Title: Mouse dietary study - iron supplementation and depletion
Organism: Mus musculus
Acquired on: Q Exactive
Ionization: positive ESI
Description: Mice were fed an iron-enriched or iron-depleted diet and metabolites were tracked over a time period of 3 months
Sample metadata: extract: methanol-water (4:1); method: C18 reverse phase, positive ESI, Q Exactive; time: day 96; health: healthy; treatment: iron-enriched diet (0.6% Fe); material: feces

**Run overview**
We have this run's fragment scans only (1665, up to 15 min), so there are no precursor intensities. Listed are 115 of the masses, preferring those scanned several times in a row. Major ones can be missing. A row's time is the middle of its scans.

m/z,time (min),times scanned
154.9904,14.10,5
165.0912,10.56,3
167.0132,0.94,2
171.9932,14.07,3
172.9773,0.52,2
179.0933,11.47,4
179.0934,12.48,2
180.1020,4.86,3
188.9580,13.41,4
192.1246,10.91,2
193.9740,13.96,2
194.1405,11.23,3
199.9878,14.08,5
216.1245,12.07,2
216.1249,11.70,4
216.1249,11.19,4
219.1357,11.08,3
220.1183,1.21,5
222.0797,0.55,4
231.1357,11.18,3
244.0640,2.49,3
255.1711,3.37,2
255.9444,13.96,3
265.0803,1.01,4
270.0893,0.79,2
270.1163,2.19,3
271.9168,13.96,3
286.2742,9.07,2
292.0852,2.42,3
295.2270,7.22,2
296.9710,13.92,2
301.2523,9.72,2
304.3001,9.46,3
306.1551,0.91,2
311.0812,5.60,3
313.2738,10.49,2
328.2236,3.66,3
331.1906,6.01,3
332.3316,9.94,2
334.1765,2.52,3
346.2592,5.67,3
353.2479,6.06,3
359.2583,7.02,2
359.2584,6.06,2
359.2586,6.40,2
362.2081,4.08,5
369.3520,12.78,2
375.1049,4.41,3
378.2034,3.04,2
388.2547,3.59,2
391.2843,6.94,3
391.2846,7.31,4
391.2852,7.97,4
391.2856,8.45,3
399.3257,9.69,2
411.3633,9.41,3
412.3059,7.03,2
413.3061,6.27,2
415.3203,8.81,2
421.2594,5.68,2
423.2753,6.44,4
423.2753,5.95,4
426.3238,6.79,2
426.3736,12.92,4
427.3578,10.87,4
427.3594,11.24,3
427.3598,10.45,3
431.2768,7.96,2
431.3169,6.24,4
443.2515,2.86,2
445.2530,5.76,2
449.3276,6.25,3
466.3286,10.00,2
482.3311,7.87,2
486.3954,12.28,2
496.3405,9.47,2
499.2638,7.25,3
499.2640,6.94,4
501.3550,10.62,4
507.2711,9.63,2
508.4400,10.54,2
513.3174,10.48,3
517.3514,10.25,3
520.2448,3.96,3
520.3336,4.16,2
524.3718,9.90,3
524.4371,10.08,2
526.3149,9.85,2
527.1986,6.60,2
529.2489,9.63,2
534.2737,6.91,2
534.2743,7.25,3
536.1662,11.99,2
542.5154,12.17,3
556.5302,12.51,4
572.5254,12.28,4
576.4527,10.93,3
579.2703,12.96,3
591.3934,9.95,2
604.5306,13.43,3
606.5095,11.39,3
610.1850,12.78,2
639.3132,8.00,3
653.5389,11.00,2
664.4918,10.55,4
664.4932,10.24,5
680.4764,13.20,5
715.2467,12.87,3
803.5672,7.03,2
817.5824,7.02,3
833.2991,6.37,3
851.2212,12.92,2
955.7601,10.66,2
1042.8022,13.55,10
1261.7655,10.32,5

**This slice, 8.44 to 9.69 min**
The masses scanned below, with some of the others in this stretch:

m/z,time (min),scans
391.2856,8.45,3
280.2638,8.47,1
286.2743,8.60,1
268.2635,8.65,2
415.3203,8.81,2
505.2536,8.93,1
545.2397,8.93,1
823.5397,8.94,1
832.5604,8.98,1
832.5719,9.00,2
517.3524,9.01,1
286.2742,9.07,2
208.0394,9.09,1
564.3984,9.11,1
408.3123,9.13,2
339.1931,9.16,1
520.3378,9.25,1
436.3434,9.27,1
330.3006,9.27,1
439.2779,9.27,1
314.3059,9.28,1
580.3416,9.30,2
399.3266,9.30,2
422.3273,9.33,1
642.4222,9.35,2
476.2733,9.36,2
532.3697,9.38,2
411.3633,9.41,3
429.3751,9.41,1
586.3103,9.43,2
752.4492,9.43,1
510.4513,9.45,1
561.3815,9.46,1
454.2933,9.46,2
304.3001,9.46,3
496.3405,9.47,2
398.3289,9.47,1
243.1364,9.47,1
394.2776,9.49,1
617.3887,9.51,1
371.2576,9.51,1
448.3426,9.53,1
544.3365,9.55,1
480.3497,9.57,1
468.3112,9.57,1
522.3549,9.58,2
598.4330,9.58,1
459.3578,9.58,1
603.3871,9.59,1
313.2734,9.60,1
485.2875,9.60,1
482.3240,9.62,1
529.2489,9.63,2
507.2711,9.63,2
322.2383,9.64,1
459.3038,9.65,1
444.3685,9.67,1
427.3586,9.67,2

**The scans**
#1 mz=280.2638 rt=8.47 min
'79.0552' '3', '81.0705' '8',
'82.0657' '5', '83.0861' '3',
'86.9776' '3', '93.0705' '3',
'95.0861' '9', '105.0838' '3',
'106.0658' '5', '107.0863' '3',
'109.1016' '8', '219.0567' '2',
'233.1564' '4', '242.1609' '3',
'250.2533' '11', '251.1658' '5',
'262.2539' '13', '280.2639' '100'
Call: Ion formula C18H34NO+; adduct and structure open.
Assigned peaks:
  280.2639 C18H34NO+ (precursor)
  262.2539 C18H32N+ loss of H2O
  250.2533 C17H32N+ loss of CH2O
  109.1016 C8H13+ loss of C10H21NO
  107.0863 C8H11+ loss of C10H23NO
  106.0658 C7H8N+
  95.0861 C7H11+ loss of C11H23NO
  93.0705 C7H9+ loss of C11H25NO
  83.0861 C6H11+ loss of C12H23NO
  82.0657 C5H8N+ loss of C13H26O
  81.0705 C6H9+ loss of C12H25NO
  79.0552 C6H7+

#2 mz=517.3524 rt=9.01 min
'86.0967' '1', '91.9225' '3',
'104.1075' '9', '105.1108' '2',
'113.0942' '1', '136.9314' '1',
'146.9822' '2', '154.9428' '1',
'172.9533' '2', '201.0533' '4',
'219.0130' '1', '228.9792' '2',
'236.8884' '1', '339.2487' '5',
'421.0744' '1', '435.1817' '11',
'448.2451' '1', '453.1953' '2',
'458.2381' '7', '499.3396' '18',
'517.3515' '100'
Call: Small ions: 104.1075 C5H14NO+, 86.0967 C5H12N+. Commonly read as 104.1075 (choline), though other structures fit.

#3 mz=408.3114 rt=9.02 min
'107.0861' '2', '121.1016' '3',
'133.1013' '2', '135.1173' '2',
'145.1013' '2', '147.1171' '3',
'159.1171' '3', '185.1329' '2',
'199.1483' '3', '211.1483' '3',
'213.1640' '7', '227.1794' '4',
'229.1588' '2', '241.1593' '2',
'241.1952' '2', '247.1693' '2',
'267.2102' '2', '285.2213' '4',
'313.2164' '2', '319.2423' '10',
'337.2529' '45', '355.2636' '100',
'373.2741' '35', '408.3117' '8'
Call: Likely formula C24H38O4 ([M+NH4]+, ion C24H42NO4+).
Chance of each structure for C24H38O4 [M+NH4]+:
  28% 12alpha-hydroxy-3-oxo-5beta-cholan-24-oate, CC(CCC(=O)O)C1CCC2C3CCC4CC(=O)CCC4(C)C3CC(O)C12C
  21% 7alpha-hydroxy-3-oxo-5beta-cholan-24-oate, CC(CCC(=O)O)C1CCC2C3C(O)CC4CC(=O)CCC4(C)C3CCC12C
  3% CC(CCC(=O)O)C1CCC2C3CC(=O)C4CC(O)CCC4(C)C3CCC12C
  48% not listed
Assigned peaks:
  408.3117 C24H42NO4+ (precursor)
  373.2741 C24H37O3+ loss of H2O + NH3
  355.2636 C24H35O2+ loss of 2 H2O + NH3
  337.2529 C24H33O+
  319.2423 C24H31+
  213.1640 C16H21+

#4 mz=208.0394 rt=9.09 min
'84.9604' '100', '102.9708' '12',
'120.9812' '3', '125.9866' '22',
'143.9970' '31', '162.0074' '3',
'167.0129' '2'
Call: Likely calcium adduct ion: CaC7H10N3O2+.

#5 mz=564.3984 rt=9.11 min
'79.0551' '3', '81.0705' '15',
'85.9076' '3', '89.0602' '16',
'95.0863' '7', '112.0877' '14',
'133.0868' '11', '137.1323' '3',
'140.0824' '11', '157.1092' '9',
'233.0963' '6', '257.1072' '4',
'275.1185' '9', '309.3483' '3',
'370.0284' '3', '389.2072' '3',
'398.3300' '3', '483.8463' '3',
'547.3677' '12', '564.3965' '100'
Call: Small ions: 140.0824 C6H10N3O+, 137.1323 C10H17+, 133.0868 C6H13O3+, 95.0863 C7H11+, 89.0602 C4H9O2+, 81.0705 C6H9+, 79.0551 C6H7+. Commonly read as 133.0868 (polyethylene glycol unit), 89.0602 (polyethylene glycol unit), though other structures fit.

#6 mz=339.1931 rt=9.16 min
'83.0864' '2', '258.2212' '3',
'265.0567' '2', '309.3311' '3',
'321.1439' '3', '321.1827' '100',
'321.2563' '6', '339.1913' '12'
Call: [M+Na]+ of C20H28O3; best candidate, uncertain: CC(C)(O)c1ccc2c(c1)CCC1C(C)(C(=O)O)CCCC21C.
Chance of each structure for C20H28O3 [M+Na]+:
  55% CC(C)(O)c1ccc2c(c1)CCC1C(C)(C(=O)O)CCCC21C
  6% CC(C)c1ccc2c(c1)C(O)CC1C(C)(C(=O)O)CCCC21C
  39% not listed
Assigned peaks:
  339.1913 C20H28NaO3+ (precursor)
  321.1827 C20H26NaO2+ loss of H2O

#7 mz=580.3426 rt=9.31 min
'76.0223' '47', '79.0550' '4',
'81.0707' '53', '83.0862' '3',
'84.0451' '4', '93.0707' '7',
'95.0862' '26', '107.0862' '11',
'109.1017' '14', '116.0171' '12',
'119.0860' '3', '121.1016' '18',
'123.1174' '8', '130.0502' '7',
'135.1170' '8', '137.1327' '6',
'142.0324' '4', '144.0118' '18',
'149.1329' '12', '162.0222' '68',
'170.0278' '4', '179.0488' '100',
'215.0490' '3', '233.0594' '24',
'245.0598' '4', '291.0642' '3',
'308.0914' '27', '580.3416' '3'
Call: Best ion formula, uncertain: C30H50N3O6S+. Class: Carboxylic acids and derivatives.
Assigned peaks:
  580.3416 C30H50N3O6S+ (precursor)
  162.0222 C5H8NO3S+
  149.1329 C11H17+
  144.0118 C5H6NO2S+
  137.1327 C10H17+
  135.1170 C10H15+
  130.0502 C5H8NO3+
  123.1174 C9H15+
  121.1016 C9H13+
  116.0171 C4H6NOS+
  109.1017 C8H13+
  107.0862 C8H11+
  95.0862 C7H11+
  93.0707 C7H9+
  81.0707 C6H9+
  79.0550 C6H7+
  76.0223 C2H6NS+

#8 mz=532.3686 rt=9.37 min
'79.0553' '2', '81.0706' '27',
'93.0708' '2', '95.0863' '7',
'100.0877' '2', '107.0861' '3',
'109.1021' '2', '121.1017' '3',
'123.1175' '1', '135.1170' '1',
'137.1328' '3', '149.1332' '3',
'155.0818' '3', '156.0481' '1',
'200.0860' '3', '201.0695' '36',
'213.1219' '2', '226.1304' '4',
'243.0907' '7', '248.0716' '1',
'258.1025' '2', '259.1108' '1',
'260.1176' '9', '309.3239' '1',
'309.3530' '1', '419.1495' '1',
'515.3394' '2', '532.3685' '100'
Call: Likely formula C29H49N5O2S ([M+H]+, ion C29H50N5O2S+).
Chance of each structure for C29H49N5O2S [M+H]+:
  10% CC(C)=CCCC(C)=CCCC(C)=CCCC(C)=CCSCC1NC(=O)C(CCCN=C(N)N)NC1=O (in silico)
  90% not listed
Assigned peaks:
  532.3685 C29H50N5O2S+ (precursor)
  260.1176 C9H18N5O2S+
  226.1304 C9H16N5O2+
  200.0860 C8H14N3OS+
  155.0818 C7H11N2O2+
  149.1332 C11H17+
  137.1328 C10H17+
  121.1017 C9H13+
  109.1021 C8H13+
  107.0861 C8H11+
  100.0877 C4H10N3+
  95.0863 C7H11+
  93.0708 C7H9+
  81.0706 C6H9+
  79.0553 C6H7+

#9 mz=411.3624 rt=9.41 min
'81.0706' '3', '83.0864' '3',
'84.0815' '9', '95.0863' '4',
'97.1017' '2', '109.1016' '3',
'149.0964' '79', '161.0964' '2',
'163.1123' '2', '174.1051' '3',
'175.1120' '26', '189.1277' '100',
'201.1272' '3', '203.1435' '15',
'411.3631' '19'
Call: Tentatively CC(C)=CCCC(C)CCCC(C)=CCCC1(C)CCc2cc(C)c(C)c(C)c2O1 or a related isomer (C29H46O, [M+H]+).
Chance of each structure:
  9% CC(C)=CCCC(C)CCCC(C)=CCCC1(C)CCc2cc(C)c(C)c(C)c2O1 as [M+H]+
  6% CC(C)=CCCC(C)CCCC(C)CCCC1(C)CCc2c(C)c(O)c(C)c(C)c2O1 as [M+H-H2O]+
  3% CC(C)=CCCC(C)CCCC(C)=CCCC1(C)CCc2c(C)cc(C)c(C)c2O1 as [M+H]+ (in silico)
  82% not listed
Assigned peaks:
  411.3631 C29H47O+ (precursor)
  203.1435 C14H19O+
  189.1277 C13H17O+
  175.1120 C12H15O+
  149.0964 C10H13O+
  95.0863 C7H11+

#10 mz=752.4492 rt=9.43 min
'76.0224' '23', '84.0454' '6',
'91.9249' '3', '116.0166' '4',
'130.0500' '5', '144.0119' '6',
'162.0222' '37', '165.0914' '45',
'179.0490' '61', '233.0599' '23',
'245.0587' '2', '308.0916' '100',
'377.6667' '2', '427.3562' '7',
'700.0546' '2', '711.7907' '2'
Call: Likely formula C39H65N3O9S ([M+H]+, ion C39H66N3O9S+).
Assigned peaks:
  427.3562 C24H47N2O4+
  165.0914 C10H13O2+
  162.0222 C5H8NO3S+
  144.0119 C5H6NO2S+
  130.0500 C5H8NO3+
  84.0454 C4H6NO+
  76.0224 C2H6NS+

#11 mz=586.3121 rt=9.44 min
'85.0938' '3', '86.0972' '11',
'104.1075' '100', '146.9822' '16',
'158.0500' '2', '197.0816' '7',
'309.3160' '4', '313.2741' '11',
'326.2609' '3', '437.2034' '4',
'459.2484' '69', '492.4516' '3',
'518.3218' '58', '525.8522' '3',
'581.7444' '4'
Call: Small ions: 104.1075 C5H14NO+, 86.0972 C5H12N+. Commonly read as 104.1075 (choline), though other structures fit. Ranked ion formulas (unconfirmed): C27H50NNaO9P+, score 0.16.

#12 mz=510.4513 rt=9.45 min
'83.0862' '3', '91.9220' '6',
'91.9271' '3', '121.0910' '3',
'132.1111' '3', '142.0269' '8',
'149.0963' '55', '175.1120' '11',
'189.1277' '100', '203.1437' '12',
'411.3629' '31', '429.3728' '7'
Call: Ranked ion formulas (unconfirmed): C31H60NO4+, score 0.85. Under C31H60NO4+: assigned ions: 429.3728 C29H49O2+, 411.3629 C29H47O+, 203.1437 C14H19O+, 189.1277 C13H17O+, 175.1120 C12H15O+, 149.0963 C10H13O+.

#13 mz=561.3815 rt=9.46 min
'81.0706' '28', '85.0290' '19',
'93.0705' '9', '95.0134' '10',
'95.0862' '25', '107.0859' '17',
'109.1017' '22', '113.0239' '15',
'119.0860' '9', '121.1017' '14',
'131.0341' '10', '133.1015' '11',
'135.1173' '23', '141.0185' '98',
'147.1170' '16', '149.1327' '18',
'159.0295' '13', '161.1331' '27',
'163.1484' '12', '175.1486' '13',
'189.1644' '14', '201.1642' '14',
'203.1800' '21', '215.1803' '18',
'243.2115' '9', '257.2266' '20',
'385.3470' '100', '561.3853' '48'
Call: Best ion formula, uncertain: C33H53O7+.
Assigned peaks:
  561.3853 C33H53O7+ (precursor)
  385.3470 C27H45O+ loss of C6H8O6
  257.2266 C19H29+
  243.2115 C18H27+
  215.1803 C16H23+
  203.1800 C15H23+
  201.1642 C15H21+
  189.1644 C14H21+
  175.1486 C13H19+
  163.1484 C12H19+
  161.1331 C12H17+
  159.0295 C6H7O5+
  149.1327 C11H17+
  147.1170 C11H15+
  141.0185 C6H5O4+
  135.1173 C10H15+
  133.1015 C10H13+
  131.0341 C5H7O4+
  121.1017 C9H13+
  119.0860 C9H11+
  113.0239 C5H5O3+
  109.1017 C8H13+
  107.0859 C8H11+
  95.0862 C7H11+
  95.0134 C5H3O2+
  93.0705 C7H9+
  85.0290 C4H5O2+
  81.0706 C6H9+

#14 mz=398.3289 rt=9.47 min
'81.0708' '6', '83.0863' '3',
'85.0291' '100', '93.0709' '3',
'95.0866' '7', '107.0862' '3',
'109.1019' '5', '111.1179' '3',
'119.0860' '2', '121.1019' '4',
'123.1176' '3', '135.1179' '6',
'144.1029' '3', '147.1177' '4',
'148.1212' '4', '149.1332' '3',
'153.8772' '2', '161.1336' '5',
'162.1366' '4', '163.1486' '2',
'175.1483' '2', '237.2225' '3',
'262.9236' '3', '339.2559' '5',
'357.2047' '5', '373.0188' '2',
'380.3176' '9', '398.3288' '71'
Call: [M+H]+ of CAR 16:1, C23H43NO4 (rule-based lipid annotation).
Assigned peaks:
  398.3288 C23H44NO4+ (precursor)
  380.3176 C23H42NO3+ loss of H2O
  161.1336 C12H17+
  135.1179 C10H15+
  121.1019 C9H13+
  109.1019 C8H13+
  95.0866 C7H11+
  85.0291 C4H5O2+
  81.0708 C6H9+

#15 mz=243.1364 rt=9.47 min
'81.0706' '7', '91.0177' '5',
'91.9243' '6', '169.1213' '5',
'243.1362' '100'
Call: Best ion formula, uncertain: C14H20NaO2+. A better scan would help confirm this.
Assigned peaks:
  243.1362 C14H20NaO2+ (precursor)
  81.0706 C6H9+ loss of C8H11NaO2

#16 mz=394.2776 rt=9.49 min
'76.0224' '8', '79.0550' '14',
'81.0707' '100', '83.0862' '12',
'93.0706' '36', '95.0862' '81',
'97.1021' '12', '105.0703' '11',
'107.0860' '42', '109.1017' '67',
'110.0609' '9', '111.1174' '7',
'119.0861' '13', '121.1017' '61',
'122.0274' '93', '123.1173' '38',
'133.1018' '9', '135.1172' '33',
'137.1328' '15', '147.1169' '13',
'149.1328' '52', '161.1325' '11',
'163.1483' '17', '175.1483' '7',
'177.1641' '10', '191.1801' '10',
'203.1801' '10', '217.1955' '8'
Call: [M+H]+ of C23H39NO2S; best candidate, uncertain: S-geranylgeranyl-cysteine, CC(C)=CCCC(C)=CCCC(C)=CCCC(C)=CCSCC(N)C(=O)O. Class: Prenol lipids.
Chance of each structure for C23H39NO2S [M+H]+:
  59% S-geranylgeranyl-cysteine, CC(C)=CCCC(C)=CCCC(C)=CCCC(C)=CCSCC(N)C(=O)O
  6% CC(C)=CCCC(C)=CCC(C=C(C)CCC=C(C)C)SCC(N)C(=O)O
  5% CC(C)=CCCC(C)=CCCC(C)=CCCC(C)=CCNC(CS)C(=O)O
  3% CC(C)=CCCC(C)=CCCC(C)=CCCC(C)=CCOC(=O)C(N)CS
  27% not listed
Assigned peaks:
  217.1955 C16H25+ loss of C7H15NO2S
  203.1801 C15H23+ loss of C8H17NO2S
  191.1801 C14H23+
  177.1641 C13H21+
  175.1483 C13H19+
  163.1483 C12H19+
  161.1325 C12H17+
  149.1328 C11H17+
  147.1169 C11H15+
  137.1328 C10H17+
  135.1172 C10H15+
  133.1018 C10H13+
  123.1173 C9H15+
  122.0274 C3H8NO2S+
  121.1017 C9H13+
  119.0861 C9H11+
  111.1174 C8H15+
  110.0609 C6H8NO+
  109.1017 C8H13+
  107.0860 C8H11+
  105.0703 C8H9+
  97.1021 C7H13+
  95.0862 C7H11+
  93.0706 C7H9+
  83.0862 C6H11+
  81.0707 C6H9+
  79.0550 C6H7+
  76.0224 C2H6NS+

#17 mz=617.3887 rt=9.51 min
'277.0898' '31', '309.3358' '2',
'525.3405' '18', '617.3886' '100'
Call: Best ion formula, uncertain: C30H58NaO11+. A better scan would help confirm this.
Assigned peaks:
  617.3886 C30H58NaO11+ (precursor)
  525.3405 C27H50NaO8+ loss of C3H8O3
  277.0898 C9H18NaO8+

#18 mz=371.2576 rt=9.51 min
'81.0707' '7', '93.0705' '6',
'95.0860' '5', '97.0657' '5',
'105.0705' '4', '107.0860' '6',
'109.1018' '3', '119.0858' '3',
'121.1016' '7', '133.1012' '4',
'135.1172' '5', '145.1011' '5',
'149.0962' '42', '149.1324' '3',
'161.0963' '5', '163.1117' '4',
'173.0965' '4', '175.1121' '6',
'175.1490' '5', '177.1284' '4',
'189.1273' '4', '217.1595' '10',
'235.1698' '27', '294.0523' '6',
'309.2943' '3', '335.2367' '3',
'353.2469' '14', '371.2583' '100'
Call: Likely 3-oxochola-4,6-dien-24-oate, CC(CCC(=O)O)C1CCC2C3C=CC4=CC(=O)CCC4(C)C3CCC12C (C24H34O3, [M+H]+).
Chance of each structure for C24H34O3 [M+H]+:
  85% 3-oxochola-4,6-dien-24-oate, CC(CCC(=O)O)C1CCC2C3C=CC4=CC(=O)CCC4(C)C3CCC12C
  15% not listed
Assigned peaks:
  371.2583 C24H35O3+ (precursor)
  335.2367 C24H31O+ loss of 2 H2O
  235.1698 C15H23O2+ loss of C9H12O
  217.1595 C15H21O+ loss of C9H14O2
  189.1273 C13H17O+ loss of C11H18O2
  177.1284 C12H17O+ loss of C12H18O2
  175.1490 C13H19+ loss of C11H16O3
  175.1121 C12H15O+ loss of C12H20O2
  173.0965 C12H13O+ loss of C12H22O2
  163.1117 C11H15O+
  161.0963 C11H13O+
  149.1324 C11H17+
  149.0962 C10H13O+
  145.1011 C11H13+
  135.1172 C10H15+
  133.1012 C10H13+
  121.1016 C9H13+
  119.0858 C9H11+
  109.1018 C8H13+
  107.0860 C8H11+
  105.0705 C8H9+
  97.0657 C6H9O+
  95.0860 C7H11+
  93.0705 C7H9+
  81.0707 C6H9+

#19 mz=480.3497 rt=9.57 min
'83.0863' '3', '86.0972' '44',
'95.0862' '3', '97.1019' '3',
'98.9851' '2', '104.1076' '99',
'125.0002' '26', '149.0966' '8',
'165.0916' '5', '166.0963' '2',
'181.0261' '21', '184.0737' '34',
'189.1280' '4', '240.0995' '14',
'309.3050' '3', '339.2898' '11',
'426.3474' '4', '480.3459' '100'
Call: Small ions: 149.0966 C10H13O+, 104.1076 C5H14NO+, 86.0972 C5H12N+. Commonly read as 104.1076 (choline), though other structures fit.

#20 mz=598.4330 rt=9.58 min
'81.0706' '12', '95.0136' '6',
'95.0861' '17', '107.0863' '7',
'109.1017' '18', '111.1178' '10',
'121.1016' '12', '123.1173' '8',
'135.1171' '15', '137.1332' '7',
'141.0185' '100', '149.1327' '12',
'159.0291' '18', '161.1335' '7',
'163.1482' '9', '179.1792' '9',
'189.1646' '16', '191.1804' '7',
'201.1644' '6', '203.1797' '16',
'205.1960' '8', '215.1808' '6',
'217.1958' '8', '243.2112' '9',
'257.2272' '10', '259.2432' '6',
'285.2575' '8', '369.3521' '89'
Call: Best ion formula, uncertain: C33H60NO8+.
Assigned peaks:
  369.3521 C27H45+
  285.2575 C21H33+
  259.2432 C19H31+
  257.2272 C19H29+
  243.2112 C18H27+
  217.1958 C16H25+
  215.1808 C16H23+
  205.1960 C15H25+
  203.1797 C15H23+
  201.1644 C15H21+
  191.1804 C14H23+
  189.1646 C14H21+
  179.1792 C13H23+
  163.1482 C12H19+
  161.1335 C12H17+
  159.0291 C6H7O5+
  149.1327 C11H17+
  141.0185 C6H5O4+
  137.1332 C10H17+
  135.1171 C10H15+
  123.1173 C9H15+
  121.1016 C9H13+
  111.1178 C8H15+
  109.1017 C8H13+
  107.0863 C8H11+
  95.0861 C7H11+
  95.0136 C5H3O2+
  81.0706 C6H9+

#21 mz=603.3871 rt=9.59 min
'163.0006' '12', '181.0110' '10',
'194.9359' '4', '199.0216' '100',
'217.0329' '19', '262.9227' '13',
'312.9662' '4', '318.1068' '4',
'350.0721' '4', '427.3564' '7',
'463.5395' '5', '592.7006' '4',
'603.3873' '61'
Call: Likely formula C33H56O8 ([M+Na]+, ion C33H56NaO8+).
Assigned peaks:
  603.3873 C33H56NaO8+ (precursor)
  427.3564 C27H48NaO2+ loss of C6H8O6
  217.0329 C6H10NaO7+
  199.0216 C6H8NaO6+
  181.0110 C6H6NaO5+
  163.0006 C6H4NaO4+

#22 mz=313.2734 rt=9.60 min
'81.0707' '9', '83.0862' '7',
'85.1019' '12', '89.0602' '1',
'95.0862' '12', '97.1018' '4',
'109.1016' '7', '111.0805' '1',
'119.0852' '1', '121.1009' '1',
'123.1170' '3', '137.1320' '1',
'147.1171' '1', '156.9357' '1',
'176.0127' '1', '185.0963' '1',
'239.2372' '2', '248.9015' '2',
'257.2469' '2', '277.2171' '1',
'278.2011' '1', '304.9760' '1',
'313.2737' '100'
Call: Likely the lipid MG 16:0 (C19H38O4, [M+H-H2O]+).
Assigned peaks:
  313.2737 C19H37O3+ (precursor)
  239.2372 C16H31O+ loss of C3H6O2
  147.1171 C11H15+
  137.1320 C10H17+ loss of C9H20O3
  123.1170 C9H15+ loss of C10H22O3
  121.1009 C9H13+
  119.0852 C9H11+
  111.0805 C7H11O+
  109.1016 C8H13+
  97.1018 C7H13+
  95.0862 C7H11+
  85.1019 C6H13+
  83.0862 C6H11+
  81.0707 C6H9+

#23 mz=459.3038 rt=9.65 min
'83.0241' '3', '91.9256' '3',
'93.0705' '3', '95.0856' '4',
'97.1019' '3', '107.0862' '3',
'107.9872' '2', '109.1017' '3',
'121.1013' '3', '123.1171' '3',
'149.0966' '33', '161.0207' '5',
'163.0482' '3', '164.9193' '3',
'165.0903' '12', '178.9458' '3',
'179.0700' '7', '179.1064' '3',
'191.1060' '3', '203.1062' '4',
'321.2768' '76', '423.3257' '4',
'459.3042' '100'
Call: Small ions: 149.0966 C10H13O+, 95.0856 C7H11+.

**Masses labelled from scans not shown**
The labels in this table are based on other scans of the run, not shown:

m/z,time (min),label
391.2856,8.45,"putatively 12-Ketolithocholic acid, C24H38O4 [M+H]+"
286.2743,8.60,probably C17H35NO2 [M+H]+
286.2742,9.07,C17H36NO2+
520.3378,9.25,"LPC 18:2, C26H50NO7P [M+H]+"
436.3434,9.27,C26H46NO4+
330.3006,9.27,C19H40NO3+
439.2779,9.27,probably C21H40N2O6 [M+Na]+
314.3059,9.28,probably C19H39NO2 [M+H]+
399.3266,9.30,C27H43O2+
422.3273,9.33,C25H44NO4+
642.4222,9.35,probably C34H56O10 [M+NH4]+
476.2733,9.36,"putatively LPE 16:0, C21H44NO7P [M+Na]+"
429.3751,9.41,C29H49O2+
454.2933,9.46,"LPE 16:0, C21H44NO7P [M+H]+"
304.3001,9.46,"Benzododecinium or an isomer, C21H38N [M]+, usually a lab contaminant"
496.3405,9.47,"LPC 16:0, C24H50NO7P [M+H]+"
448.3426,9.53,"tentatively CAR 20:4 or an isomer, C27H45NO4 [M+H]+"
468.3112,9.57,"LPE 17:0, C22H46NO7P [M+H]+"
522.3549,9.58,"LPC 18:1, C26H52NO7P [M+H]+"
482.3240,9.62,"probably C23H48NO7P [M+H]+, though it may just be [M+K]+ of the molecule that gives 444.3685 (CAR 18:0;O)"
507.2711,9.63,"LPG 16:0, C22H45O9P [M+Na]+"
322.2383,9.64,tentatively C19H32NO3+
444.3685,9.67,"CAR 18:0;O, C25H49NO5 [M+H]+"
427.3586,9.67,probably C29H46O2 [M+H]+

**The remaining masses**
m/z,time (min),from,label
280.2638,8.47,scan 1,C18H34NO+
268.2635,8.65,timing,probably [M+H-H2O]+ of the molecule that gives 286.2743 (C17H35NO2)
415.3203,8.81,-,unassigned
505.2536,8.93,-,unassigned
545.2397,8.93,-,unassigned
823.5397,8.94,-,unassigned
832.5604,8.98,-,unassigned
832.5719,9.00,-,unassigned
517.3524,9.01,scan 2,unassigned
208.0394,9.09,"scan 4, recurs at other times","probably a calcium adduct ion (perhaps background, or a peak's tail)"
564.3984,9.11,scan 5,unassigned
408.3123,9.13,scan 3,probably C24H38O4 [M+NH4]+
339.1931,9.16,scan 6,"tentatively CC(C)(O)c1ccc2c(c1)CCC1C(C)(C(=O)O)CCCC21C, C20H28O3 [M+Na]+"
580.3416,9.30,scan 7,tentatively C30H50N3O6S+
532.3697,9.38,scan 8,probably C29H49N5O2S [M+H]+
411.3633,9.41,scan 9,"tentatively CC(C)=CCCC(C)CCCC(C)=CCCC1(C)CCc2cc(C)c(C)c(C)c2O1 or an isomer, C29H46O [M+H]+"
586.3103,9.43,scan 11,unassigned
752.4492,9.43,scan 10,probably C39H65N3O9S [M+H]+
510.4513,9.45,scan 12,unassigned
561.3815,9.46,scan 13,tentatively C33H53O7+
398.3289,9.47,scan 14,"CAR 16:1, C23H43NO4 [M+H]+"
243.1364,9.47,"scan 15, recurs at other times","tentatively C14H20NaO2+ (perhaps background, or a peak's tail)"
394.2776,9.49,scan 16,"tentatively S-geranylgeranyl-cysteine, C23H39NO2S [M+H]+"
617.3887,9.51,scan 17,tentatively C30H58NaO11+
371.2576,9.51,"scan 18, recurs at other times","likely 3-oxochola-4,6-dien-24-oate, C24H34O3 [M+H]+ (perhaps background, or a peak's tail)"
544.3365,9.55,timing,probably [M+Na]+ of the molecule that gives 522.3549 (LPC 18:1)
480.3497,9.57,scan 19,unassigned
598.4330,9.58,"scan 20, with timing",probably [M+NH4]+ of the molecule that gives 603.3871 (C33H56O8)
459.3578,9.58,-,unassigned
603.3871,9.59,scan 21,probably C33H56O8 [M+Na]+
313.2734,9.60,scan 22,"likely MG 16:0, C19H38O4 [M+H-H2O]+"
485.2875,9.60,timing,probably [M+H]+ of the molecule that gives 507.2711 (LPG 16:0)
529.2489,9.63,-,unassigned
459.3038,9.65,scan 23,unassigned

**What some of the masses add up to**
- At 8.60 min, 2 masses probably come from one molecule, C17H35NO2: 286.2743 [M+H]+ and 268.2635 [M+H-H2O]+.
- At 9.58 min, 2 masses probably come from one molecule, LPC 18:1 (C26H52NO7P): 522.3549 [M+H]+ and 544.3365 [M+Na]+.
- At 9.59 min, 2 masses probably come from one molecule, C33H56O8: 603.3871 [M+Na]+ and 598.4330 [M+NH4]+.
- At 9.63 min, 2 masses probably come from one molecule, LPG 16:0 (C22H45O9P): 507.2711 [M+Na]+ and 485.2875 [M+H]+.